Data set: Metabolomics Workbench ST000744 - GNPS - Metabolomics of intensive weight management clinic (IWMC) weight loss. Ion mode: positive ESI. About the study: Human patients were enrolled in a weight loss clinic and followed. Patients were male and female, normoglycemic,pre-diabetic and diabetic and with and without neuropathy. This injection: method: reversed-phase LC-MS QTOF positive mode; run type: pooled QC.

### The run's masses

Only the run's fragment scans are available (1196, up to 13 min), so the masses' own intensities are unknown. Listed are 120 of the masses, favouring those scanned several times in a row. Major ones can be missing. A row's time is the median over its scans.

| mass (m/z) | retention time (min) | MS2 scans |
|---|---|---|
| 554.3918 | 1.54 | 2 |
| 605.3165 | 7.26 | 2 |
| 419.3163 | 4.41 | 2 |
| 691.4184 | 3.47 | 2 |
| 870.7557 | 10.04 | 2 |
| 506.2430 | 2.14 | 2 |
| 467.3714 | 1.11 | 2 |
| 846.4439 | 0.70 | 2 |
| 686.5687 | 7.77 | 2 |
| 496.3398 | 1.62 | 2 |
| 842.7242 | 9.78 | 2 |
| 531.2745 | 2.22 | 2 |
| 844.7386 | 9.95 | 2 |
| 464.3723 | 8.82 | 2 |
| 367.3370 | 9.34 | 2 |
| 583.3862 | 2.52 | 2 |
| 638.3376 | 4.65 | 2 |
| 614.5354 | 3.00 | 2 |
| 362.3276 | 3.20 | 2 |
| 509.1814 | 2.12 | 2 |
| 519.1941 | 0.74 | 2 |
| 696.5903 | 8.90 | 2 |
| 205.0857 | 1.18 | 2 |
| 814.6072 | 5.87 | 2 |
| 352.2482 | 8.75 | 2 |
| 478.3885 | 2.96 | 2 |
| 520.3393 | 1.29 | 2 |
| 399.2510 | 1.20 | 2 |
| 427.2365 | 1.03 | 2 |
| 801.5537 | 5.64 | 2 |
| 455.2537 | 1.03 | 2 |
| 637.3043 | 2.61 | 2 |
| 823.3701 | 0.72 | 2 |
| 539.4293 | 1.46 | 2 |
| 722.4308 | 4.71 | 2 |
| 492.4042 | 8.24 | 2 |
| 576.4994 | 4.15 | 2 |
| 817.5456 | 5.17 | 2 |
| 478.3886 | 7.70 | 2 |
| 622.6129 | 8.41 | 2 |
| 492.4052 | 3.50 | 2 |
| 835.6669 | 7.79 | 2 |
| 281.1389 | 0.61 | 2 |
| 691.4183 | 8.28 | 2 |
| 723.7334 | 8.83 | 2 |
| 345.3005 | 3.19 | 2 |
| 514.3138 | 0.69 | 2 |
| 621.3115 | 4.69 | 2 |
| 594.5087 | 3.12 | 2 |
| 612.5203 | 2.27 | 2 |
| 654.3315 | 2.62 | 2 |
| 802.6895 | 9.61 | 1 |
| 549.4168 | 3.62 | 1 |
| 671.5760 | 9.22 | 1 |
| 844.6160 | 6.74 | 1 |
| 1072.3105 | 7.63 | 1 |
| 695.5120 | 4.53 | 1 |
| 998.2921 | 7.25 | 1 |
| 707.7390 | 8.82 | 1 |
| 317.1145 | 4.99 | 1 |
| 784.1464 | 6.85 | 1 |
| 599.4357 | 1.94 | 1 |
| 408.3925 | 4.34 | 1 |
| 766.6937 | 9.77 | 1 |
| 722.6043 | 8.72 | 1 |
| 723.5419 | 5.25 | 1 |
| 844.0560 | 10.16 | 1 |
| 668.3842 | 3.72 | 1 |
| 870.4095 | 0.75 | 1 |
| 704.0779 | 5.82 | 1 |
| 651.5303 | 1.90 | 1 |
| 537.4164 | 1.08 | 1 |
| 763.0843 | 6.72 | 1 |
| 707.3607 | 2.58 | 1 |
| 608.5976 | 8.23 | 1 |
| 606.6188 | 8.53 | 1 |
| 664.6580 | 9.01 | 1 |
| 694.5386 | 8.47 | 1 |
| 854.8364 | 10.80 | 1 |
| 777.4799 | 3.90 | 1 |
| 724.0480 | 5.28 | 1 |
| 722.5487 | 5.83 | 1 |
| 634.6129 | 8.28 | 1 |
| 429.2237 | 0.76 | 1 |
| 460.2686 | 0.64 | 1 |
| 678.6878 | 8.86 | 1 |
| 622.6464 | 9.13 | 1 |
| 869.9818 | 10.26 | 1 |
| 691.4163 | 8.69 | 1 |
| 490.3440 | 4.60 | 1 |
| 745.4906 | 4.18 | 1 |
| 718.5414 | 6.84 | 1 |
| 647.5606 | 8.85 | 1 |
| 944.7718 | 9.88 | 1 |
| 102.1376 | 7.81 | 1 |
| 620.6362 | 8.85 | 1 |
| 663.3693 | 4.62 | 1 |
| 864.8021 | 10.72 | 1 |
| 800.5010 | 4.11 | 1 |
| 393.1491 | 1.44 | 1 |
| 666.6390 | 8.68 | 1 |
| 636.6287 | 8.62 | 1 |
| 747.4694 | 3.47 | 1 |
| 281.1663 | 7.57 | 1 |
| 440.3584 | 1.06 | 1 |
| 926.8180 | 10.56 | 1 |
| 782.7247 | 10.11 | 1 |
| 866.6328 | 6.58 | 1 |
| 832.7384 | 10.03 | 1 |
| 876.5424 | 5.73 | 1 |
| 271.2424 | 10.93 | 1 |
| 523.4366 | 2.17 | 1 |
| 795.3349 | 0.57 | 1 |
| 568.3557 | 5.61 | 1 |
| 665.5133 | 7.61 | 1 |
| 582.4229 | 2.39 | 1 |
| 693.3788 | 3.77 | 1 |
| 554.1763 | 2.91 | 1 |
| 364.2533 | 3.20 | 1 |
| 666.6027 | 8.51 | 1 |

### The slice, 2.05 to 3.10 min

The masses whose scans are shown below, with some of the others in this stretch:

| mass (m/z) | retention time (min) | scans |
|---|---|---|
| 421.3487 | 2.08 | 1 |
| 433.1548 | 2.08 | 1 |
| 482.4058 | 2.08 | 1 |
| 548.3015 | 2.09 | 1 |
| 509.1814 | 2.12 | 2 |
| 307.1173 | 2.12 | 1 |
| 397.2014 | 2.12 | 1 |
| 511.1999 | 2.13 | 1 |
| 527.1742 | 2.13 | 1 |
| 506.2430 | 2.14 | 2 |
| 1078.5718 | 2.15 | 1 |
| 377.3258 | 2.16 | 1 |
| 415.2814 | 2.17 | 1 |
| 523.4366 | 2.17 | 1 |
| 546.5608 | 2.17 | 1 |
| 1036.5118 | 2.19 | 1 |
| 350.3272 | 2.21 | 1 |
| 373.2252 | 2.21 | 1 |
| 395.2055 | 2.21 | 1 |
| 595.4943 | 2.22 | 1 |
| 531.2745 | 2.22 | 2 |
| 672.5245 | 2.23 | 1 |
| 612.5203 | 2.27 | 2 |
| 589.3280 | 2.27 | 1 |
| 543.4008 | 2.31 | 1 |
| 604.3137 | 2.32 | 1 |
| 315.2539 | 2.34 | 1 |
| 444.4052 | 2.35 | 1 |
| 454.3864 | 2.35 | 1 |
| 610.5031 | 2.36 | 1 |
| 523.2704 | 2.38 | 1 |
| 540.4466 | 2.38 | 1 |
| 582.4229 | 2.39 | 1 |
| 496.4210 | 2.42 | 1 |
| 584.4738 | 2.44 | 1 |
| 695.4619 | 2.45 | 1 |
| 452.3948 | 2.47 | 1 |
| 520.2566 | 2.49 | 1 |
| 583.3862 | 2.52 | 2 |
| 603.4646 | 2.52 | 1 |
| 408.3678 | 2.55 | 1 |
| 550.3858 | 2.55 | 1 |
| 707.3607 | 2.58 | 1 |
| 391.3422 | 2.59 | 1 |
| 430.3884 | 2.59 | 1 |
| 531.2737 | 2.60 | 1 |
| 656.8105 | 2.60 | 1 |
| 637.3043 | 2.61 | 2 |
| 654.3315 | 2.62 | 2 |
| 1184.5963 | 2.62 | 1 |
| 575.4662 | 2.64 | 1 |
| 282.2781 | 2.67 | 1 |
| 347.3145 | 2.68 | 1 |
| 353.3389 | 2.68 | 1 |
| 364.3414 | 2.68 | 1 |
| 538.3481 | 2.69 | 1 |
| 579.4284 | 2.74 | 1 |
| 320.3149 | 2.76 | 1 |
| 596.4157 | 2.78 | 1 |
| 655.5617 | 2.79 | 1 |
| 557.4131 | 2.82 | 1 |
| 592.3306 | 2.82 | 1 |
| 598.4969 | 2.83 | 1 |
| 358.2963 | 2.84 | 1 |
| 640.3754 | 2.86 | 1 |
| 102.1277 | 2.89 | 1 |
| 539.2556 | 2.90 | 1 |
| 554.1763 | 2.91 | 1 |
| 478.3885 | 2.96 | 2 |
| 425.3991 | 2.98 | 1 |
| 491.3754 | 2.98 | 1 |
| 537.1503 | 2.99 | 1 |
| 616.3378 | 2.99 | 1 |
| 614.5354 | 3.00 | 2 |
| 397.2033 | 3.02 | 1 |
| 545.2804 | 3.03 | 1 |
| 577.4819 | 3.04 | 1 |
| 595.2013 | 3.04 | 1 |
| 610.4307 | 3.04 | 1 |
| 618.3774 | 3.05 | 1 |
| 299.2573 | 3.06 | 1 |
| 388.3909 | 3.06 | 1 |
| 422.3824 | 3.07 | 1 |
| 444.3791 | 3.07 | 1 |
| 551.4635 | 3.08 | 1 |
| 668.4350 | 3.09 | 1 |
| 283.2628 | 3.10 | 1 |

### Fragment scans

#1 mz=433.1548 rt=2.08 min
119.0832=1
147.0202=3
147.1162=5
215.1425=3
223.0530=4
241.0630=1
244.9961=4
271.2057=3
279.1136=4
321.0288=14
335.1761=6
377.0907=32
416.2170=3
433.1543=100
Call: Precursor loses C4H8 to 377.0907, H3PO4 to 335.1761. Low-mass fragments fit 147.1162 C11H15+. Formula candidates: C24H27NaO4P+ 0.09. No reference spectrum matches.

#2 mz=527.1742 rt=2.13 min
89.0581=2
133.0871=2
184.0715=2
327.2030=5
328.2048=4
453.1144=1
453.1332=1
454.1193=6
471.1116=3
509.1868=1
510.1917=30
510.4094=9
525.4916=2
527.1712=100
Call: Ion formula probably C23H38KO7P2+. This ion alone may not settle the call.

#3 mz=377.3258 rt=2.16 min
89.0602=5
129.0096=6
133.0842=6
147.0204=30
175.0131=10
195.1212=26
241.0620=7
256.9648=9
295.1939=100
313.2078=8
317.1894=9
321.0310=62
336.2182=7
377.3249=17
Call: Ion formula probably C21H45O5+. This scan alone may not settle the call.

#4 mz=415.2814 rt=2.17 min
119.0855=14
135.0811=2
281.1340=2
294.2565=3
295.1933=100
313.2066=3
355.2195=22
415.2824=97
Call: Ion formula C21H44KO5+; adduct and structure open. This ion alone may not settle the call.

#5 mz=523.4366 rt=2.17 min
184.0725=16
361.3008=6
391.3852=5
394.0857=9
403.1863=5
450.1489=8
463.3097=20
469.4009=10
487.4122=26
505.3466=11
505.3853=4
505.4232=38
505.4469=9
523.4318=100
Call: Precursor loses H2O to 505.4232. No formula scored well. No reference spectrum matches.

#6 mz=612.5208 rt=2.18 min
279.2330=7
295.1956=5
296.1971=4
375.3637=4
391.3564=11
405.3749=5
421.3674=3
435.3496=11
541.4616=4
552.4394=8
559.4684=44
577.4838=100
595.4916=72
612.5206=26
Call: Likely formula C36H66O6 ([M+NH4]+, ion C36H70NO6+). Confidence 0.86.
Peaks: m/z 279.2330 C18H31O2+ | m/z 375.3637 C26H47O+ | m/z 391.3564 C26H47O2+ | m/z 405.3749 C27H49O2+ | m/z 541.4616 C36H61O3+ | m/z 559.4684 C36H63O4+ (2 H2O + NH3 lost) | m/z 577.4838 C36H65O5+ (H2O + NH3 lost) | m/z 595.4916 C36H67O6+ (NH3 lost) | m/z 612.5206 C36H70NO6+ (precursor)

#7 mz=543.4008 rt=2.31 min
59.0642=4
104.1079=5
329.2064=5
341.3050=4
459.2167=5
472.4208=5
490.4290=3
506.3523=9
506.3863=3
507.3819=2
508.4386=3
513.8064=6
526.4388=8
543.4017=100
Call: Low-mass fragments fit 104.1079 C5H14NO+. Possible markers: 104.1079 (choline). No formula scored well. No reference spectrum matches.

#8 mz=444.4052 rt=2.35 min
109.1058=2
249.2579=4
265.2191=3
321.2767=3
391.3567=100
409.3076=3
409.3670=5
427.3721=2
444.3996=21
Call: Formula candidates: C26H54NO4+ 0.51. Under C26H54NO4+: fragment formulas: 409.3670 C26H49O3+, 391.3567 C26H47O2+. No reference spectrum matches.

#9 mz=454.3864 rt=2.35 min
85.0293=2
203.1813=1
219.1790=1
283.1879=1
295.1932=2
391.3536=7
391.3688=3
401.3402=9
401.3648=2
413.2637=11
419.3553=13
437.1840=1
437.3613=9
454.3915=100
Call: Precursor loses NH3 to 437.3613. Low-mass fragments fit 85.0293 C4H5O2+. No formula scored well. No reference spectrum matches.

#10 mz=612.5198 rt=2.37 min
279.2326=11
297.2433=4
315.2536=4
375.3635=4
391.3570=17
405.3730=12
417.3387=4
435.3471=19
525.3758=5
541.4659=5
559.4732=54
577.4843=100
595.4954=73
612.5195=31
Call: Likely formula C36H66O6 ([M+NH4]+, ion C36H70NO6+). Confidence 0.86.
Peaks: m/z 279.2326 C18H31O2+ | m/z 391.3570 C26H47O2+ | m/z 405.3730 C27H49O2+ | m/z 559.4732 C36H63O4+ (2 H2O + NH3 lost) | m/z 577.4843 C36H65O5+ (H2O + NH3 lost) | m/z 595.4954 C36H67O6+ (NH3 lost) | m/z 612.5195 C36H70NO6+ (precursor)

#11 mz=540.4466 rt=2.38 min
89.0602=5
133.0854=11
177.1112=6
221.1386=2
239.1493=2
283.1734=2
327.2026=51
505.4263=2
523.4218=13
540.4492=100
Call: Likely formula C28H58O8 ([M+NH4]+, ion C28H62NO8+). Confidence 0.87.
Peaks: m/z 283.1734 C12H27O7+ | m/z 327.2026 C14H31O8+ | m/z 523.4218 C28H59O8+ (NH3 lost) | m/z 540.4492 C28H62NO8+ (precursor)
Ranked candidates for C28H58O8 [M+NH4]+: 0.26 CCCCCCCCCCCCCCOCCOCCOCCOCCOCCOCCOCCO | 0.06 CCCCCCCCCCCCC(C)OCCOCCOCCOCCOCCOCCOCCO (in silico) | 0.68 none of these

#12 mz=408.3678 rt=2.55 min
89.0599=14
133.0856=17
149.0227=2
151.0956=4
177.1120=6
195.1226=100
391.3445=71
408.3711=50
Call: Tentatively 2-[2-[2-(2-tetradecoxyethoxy)ethoxy]ethoxy]ethanol, CCCCCCCCCCCCCCOCCOCCOCCOCCO or a related isomer (C22H46O5, [M+NH4]+). Confidence 0.51. Likely class: Organooxygen compounds.
Peaks: m/z 195.1226 C8H19O5+ | m/z 408.3711 C22H50NO5+ (precursor)

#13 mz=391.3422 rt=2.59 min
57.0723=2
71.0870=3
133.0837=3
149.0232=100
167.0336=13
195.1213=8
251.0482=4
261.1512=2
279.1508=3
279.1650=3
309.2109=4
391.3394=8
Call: Comes out with scan 12, and together they fit one molecule, C22H46O5, as [M+NH4]+ there and [M+H]+ here. So this ion is probably C22H47O5+.

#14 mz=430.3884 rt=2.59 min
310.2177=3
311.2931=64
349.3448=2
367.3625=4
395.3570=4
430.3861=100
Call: Ion formula C25H52NO4+; adduct and structure open. This scan alone may not settle the call. Confidence 0.90.
Peaks: m/z 311.2931 C20H39O2+ | m/z 430.3861 C25H52NO4+ (precursor)
Ranked candidates: 0.06 2-[2-[2-(methylamino)ethoxy]ethoxy]ethyl octadecanoate, CCCCCCCCCCCCCCCCCC(=O)OCCOCCOCCNC as [M+H]+ | 0.04 bis(2-hydroxyethyl)-methyl-(2-octadecanoyloxyethyl)azanium, CCCCCCCCCCCCCCCCCC(=O)OCC[N+](C)(CCO)CCO as [M]+ | 0.90 none of these

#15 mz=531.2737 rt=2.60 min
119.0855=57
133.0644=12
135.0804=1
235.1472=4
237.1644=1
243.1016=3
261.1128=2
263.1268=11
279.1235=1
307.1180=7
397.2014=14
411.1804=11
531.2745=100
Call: Ion formula probably C33H39O6+. This ion alone may not settle the call. Confidence 0.61.
Peaks: m/z 119.0855 C9H11+ | m/z 133.0644 C9H9O+ | m/z 235.1472 C18H19+ | m/z 243.1016 C15H15O3+ | m/z 263.1268 C15H19O4+ | m/z 307.1180 C16H19O6+ | m/z 397.2014 C24H29O5+ | m/z 411.1804 C24H27O6+ | m/z 531.2745 C33H39O6+ (precursor)

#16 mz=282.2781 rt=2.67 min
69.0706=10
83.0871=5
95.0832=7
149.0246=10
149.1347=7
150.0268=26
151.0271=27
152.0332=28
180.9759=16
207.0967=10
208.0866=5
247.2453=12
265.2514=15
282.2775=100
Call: Ion formula probably C18H36NO+. This scan alone may not settle the call.

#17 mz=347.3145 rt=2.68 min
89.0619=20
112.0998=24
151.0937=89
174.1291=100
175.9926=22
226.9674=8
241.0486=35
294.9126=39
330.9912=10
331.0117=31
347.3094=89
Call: Ion formula probably C20H43O4+. This scan alone may not settle the call.

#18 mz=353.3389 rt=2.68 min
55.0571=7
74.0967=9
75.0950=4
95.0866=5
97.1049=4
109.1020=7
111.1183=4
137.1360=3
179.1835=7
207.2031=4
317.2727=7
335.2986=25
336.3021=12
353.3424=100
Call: Low-mass fragments fit 109.1020 C8H13+, 74.0967 C4H12N+. No formula scored well. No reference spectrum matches.

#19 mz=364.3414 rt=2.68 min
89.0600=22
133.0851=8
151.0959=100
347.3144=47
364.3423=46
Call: [M+NH4]+ of C20H42O4; probably 2-[2-(2-tetradecoxyethoxy)ethoxy]ethanol, CCCCCCCCCCCCCCOCCOCCOCCO or a near isomer. Confidence 0.72.
Peaks: m/z 151.0959 C6H15O4+ | m/z 347.3144 C20H43O4+ (NH3 lost) | m/z 364.3423 C20H46NO4+ (precursor)

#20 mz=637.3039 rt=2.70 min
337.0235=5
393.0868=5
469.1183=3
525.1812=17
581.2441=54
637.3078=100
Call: Ion formula probably C33H51O8P2+. This ion alone may not settle the call. Confidence 0.73.
Peaks: m/z 337.0235 C11H15O8P2+ | m/z 393.0868 C15H23O8P2+ | m/z 469.1183 C21H27O8P2+ | m/z 525.1812 C25H35O8P2+ | m/z 581.2441 C29H43O8P2+ (C4H8 lost) | m/z 637.3078 C33H51O8P2+ (precursor)

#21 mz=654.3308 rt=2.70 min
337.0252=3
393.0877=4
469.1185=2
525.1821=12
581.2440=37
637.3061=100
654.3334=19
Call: [M+NH4]+ of C33H50O8P2; best candidate, uncertain: CC(C)(C)c1ccc(OP2(=O)OCC3(CO2)COP(=O)(Oc2ccc(C(C)(C)C)cc2C(C)(C)C)OC3)c(C(C)(C)C)c1. Confidence 0.63.
Peaks: m/z 525.1821 C25H35O8P2+ | m/z 581.2440 C29H43O8P2+ (C4H11N lost) | m/z 637.3061 C33H51O8P2+ (NH3 lost) | m/z 654.3334 C33H54NO8P2+ (precursor)
Ranked candidates for C33H50O8P2 [M+NH4]+: 0.63 CC(C)(C)c1ccc(OP2(=O)OCC3(CO2)COP(=O)(Oc2ccc(C(C)(C)C)cc2C(C)(C)C)OC3)c(C(C)(C)C)c1 | 0.37 none of these

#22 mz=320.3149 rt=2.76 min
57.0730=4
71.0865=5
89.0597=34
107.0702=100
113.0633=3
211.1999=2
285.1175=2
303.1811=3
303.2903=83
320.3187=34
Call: Tentatively 2-(2-tetradecoxyethoxy)ethanol, CCCCCCCCCCCCCCOCCOCCO or a related isomer (C18H38O3, [M+NH4]+). Confidence 0.62.
Peaks: m/z 71.0865 C5H11+ | m/z 107.0702 C4H11O3+ | m/z 303.2903 C18H39O3+ (NH3 lost) | m/z 320.3187 C18H42NO3+ (precursor)

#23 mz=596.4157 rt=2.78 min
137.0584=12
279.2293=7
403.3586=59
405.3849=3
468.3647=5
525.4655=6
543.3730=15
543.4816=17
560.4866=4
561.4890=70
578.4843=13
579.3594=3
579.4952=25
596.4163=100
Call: Ion formula probably C33H58NO8+.

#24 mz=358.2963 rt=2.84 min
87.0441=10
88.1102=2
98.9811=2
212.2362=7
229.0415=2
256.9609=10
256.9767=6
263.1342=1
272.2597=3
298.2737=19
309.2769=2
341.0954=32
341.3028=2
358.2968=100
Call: Ion formula probably C20H40NO4+.

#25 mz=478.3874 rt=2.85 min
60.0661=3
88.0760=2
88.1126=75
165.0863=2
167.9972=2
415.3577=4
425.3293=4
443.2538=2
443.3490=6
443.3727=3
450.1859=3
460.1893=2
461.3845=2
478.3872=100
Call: Ion formula probably C29H52NO4+. This scan alone may not settle the call. Confidence 0.88.
Peaks: m/z 88.1126 C5H14N+ | m/z 415.3577 C28H47O2+ (CH5NO2 lost) | m/z 443.3490 C29H47O3+ (H2O + NH3 lost) | m/z 478.3872 C29H52NO4+ (precursor)

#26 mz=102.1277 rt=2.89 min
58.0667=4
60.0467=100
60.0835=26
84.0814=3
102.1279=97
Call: Ion formula probably C6H16N+.

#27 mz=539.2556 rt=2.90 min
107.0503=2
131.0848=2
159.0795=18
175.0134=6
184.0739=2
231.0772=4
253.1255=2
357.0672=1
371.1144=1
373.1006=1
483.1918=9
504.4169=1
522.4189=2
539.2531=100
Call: Precursor loses C4H8 to 483.1918. Low-mass fragments fit 131.0848 C10H11+. No formula scored well. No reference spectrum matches.

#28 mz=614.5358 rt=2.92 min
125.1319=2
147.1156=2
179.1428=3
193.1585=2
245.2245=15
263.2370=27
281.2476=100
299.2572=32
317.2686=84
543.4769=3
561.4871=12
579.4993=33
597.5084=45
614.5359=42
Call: Likely formula C36H68O6 ([M+NH4]+, ion C36H72NO6+). Confidence 0.91.
Peaks: m/z 263.2370 C18H31O+ | m/z 281.2476 C18H33O2+ | m/z 299.2572 C18H35O3+ | m/z 317.2686 C18H37O4+ | m/z 561.4871 C36H65O4+ (2 H2O + NH3 lost) | m/z 579.4993 C36H67O5+ (H2O + NH3 lost) | m/z 597.5084 C36H69O6+ (NH3 lost) | m/z 614.5359 C36H72NO6+ (precursor)

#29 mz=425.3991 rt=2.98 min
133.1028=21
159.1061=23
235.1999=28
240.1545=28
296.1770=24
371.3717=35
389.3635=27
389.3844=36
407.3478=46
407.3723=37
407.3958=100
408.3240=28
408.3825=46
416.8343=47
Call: No formula scored well. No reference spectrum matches.

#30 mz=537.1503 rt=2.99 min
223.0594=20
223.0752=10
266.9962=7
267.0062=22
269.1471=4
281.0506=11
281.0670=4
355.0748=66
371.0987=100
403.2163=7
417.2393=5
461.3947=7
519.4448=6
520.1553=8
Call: Reads as siloxane background ion. Confidence 0.95.

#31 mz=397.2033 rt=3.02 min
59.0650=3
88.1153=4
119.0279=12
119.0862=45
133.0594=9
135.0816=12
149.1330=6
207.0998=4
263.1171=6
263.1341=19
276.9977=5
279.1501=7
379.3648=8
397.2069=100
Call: Low-mass fragments fit 149.1330 C11H17+, 119.0862 C9H11+. No formula scored well. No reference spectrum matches.

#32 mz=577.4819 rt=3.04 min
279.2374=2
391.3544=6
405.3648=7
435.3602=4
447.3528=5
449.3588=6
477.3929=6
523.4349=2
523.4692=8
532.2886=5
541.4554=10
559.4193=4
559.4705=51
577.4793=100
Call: Likely formula C36H64O5 ([M+H]+, ion C36H65O5+). This scan alone may not settle the call. Confidence 0.72.
Peaks: m/z 391.3544 C26H47O2+ | m/z 477.3929 C30H53O4+ | m/z 523.4349 C32H59O5+ (C4H6 lost) | m/z 523.4692 C33H63O4+ (C3H2O lost) | m/z 559.4705 C36H63O4+ (H2O lost) | m/z 577.4793 C36H65O5+ (precursor)

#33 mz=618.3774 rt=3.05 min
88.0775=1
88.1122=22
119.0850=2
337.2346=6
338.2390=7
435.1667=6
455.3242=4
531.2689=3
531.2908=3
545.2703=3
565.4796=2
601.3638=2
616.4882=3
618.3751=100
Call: Low-mass fragments fit 119.0850 C9H11+, 88.1122 C5H14N+. No formula scored well. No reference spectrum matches.

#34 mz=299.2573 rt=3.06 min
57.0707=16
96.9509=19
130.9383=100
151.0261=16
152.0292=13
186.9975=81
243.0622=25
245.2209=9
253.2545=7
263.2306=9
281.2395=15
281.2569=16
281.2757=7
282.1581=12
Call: Ion formula probably C18H35O3+. This scan alone may not settle the call. Much of the strong signal is not assigned to this ion.

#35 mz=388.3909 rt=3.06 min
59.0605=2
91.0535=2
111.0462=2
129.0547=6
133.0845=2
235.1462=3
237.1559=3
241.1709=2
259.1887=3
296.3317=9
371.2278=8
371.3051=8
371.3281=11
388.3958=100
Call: Low-mass fragments fit 91.0535 C7H7+, 59.0605 C2H7N2+. Possible markers: 91.0535 (benzyl or tropylium). No formula scored well. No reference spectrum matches.

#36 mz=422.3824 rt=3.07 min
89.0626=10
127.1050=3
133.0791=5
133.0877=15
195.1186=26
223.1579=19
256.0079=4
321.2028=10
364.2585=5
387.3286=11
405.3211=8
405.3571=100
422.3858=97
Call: Ion formula probably C23H52NO5+. This scan alone may not settle the call. Confidence 0.55.
Peaks: m/z 405.3571 C23H49O5+ (NH3 lost) | m/z 422.3858 C23H52NO5+ (precursor)
Ranked candidates for C23H48O5 [M+NH4]+: 0.24 2-[2-[2-(2-pentadecoxyethoxy)ethoxy]ethoxy]ethanol, CCCCCCCCCCCCCCCOCCOCCOCCOCCO | 0.76 none of these

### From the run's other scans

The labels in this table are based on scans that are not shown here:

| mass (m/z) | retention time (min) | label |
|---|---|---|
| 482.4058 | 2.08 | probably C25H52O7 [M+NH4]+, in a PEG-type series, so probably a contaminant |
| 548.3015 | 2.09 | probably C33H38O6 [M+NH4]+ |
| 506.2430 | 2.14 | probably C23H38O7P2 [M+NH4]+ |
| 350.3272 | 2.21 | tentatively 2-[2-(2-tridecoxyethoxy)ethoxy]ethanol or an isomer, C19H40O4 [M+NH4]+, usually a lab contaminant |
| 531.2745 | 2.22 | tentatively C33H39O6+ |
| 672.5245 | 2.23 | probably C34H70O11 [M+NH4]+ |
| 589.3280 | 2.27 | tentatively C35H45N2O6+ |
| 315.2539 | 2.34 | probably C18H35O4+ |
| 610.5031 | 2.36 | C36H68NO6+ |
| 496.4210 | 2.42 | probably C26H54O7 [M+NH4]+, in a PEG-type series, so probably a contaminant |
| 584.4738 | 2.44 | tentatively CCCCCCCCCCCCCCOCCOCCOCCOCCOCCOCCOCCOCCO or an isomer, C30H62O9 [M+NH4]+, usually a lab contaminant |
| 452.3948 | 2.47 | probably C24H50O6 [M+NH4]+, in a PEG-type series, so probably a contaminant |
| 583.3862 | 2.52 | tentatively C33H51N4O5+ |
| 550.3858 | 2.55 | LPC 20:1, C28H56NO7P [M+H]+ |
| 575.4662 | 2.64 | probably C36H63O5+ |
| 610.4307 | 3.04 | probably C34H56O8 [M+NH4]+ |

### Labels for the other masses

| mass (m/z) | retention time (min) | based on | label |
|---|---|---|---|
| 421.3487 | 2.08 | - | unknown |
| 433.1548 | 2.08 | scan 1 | unknown |
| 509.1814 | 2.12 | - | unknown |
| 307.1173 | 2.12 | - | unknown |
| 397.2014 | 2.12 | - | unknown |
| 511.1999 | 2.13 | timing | probably [M+Na]+ of the molecule that gives 506.2430 (C23H38O7P2) |
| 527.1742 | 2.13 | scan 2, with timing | probably [M+K]+ of the molecule that gives 506.2430 (C23H38O7P2) |
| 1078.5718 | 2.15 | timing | probably [2M+NH4]+ of the molecule that gives 548.3015 (C33H38O6) |
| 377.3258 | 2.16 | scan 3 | tentatively C21H45O5+ |
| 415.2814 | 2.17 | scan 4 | probably C21H44KO5+ |
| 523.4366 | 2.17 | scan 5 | unknown |
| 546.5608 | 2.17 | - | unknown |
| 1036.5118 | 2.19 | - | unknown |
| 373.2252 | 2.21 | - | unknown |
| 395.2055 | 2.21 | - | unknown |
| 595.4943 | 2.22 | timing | probably [M+H]+ of the molecule that gives 612.5203 (C36H66O6) |
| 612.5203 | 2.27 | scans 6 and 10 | probably C36H66O6 [M+NH4]+ |
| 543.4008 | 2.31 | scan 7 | unknown |
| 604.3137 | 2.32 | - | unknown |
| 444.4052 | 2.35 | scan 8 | unknown |
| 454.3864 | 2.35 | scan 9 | unknown |
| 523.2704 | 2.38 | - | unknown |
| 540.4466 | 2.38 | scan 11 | probably C28H58O8 [M+NH4]+, in a PEG-type series, so probably a contaminant |
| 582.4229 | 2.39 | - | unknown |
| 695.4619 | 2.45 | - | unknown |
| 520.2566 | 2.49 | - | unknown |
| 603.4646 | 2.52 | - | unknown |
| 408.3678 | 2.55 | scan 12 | tentatively 2-[2-[2-(2-tetradecoxyethoxy)ethoxy]ethoxy]ethanol or an isomer, C22H46O5 [M+NH4]+, usually a lab contaminant |
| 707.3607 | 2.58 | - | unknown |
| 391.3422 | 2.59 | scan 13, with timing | probably [M+H]+ of the molecule that gives 408.3678 (C22H46O5), usually a lab contaminant |
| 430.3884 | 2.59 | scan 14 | probably C25H52NO4+ |
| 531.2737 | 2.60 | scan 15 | tentatively C33H39O6+ |
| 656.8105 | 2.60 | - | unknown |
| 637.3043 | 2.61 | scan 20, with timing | probably [M+H]+ of the molecule that gives 654.3315 (C33H50O8P2), usually a lab contaminant |
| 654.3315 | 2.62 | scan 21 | tentatively CC(C)(C)c1ccc(OP2(=O)OCC3(CO2)COP(=O)(Oc2ccc(C(C)(C)C)cc2C(C)(C)C)OC3)c(C(C)(C)C)c1, C33H50O8P2 [M+NH4]+, usually a lab contaminant |
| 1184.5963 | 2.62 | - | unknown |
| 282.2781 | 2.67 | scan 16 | tentatively C18H36NO+ |
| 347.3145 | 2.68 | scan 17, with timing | probably [M+H]+ of the molecule that gives 364.3414 (likely 2-[2-(2-tetradecoxyethoxy)ethoxy]ethanol or an isomer), usually a lab contaminant |
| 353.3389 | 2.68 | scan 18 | unknown |
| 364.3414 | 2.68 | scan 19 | likely 2-[2-(2-tetradecoxyethoxy)ethoxy]ethanol or an isomer, C20H42O4 [M+NH4]+, usually a lab contaminant |
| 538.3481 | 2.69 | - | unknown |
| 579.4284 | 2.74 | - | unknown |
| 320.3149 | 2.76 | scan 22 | tentatively 2-(2-tetradecoxyethoxy)ethanol or an isomer, C18H38O3 [M+NH4]+, usually a lab contaminant |
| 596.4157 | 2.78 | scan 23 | tentatively C33H58NO8+ |
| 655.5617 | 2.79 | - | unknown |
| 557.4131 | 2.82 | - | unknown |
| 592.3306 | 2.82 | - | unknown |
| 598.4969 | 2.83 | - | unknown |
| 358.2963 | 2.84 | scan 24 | tentatively C20H40NO4+ |
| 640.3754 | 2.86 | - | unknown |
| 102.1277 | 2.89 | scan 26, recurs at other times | tentatively C6H16N+ (perhaps background, or a peak's tail) |
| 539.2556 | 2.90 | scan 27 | unknown |
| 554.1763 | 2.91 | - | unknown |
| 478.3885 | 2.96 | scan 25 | tentatively C29H52NO4+ |
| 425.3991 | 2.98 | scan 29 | unknown |
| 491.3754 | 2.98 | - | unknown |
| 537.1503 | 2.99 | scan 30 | probably a siloxane background ion |
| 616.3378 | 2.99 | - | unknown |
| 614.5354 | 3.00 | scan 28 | probably C36H68O6 [M+NH4]+ |
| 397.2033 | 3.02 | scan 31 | unknown |
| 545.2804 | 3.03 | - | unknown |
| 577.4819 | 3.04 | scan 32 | probably C36H64O5 [M+H]+ |
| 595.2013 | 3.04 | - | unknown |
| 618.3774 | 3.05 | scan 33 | unknown |
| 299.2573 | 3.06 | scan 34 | tentatively C18H35O3+ (the spectrum may be mixed) |
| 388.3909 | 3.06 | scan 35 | unknown |
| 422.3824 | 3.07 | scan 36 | tentatively C23H52NO5+ |
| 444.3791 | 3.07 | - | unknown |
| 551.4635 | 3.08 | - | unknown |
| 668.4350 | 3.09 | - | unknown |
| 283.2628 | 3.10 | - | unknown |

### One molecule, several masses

- At 2.09 min, 2 masses probably come from one molecule, C33H38O6: 548.3015 [M+NH4]+ and 1078.5718 [2M+NH4]+.
- At 2.14 min, 3 masses probably come from one molecule, C23H38O7P2: 506.2430 [M+NH4]+, 511.1999 [M+Na]+ and 527.1742 [M+K]+.
- At 2.27 min, 2 masses probably come from one molecule, C36H66O6: 612.5203 [M+NH4]+ and 595.4943 [M+H]+.
- At 2.55 min, 2 masses probably come from one molecule, tentatively 2-[2-[2-(2-tetradecoxyethoxy)ethoxy]ethoxy]ethanol or an isomer (C22H46O5), usually a lab contaminant: 408.3678 [M+NH4]+ and 391.3422 [M+H]+.
- At 2.62 min, 2 masses probably come from one molecule, tentatively CC(C)(C)c1ccc(OP2(=O)OCC3(CO2)COP(=O)(Oc2ccc(C(C)(C)C)cc2C(C)(C)C)OC3)c(C(C)(C)C)c1 (C33H50O8P2), usually a lab contaminant: 654.3315 [M+NH4]+ and 637.3043 [M+H]+.
- At 2.68 min, 2 masses probably come from one molecule, likely 2-[2-(2-tetradecoxyethoxy)ethoxy]ethanol or an isomer (C20H42O4), usually a lab contaminant: 364.3414 [M+NH4]+ and 347.3145 [M+H]+.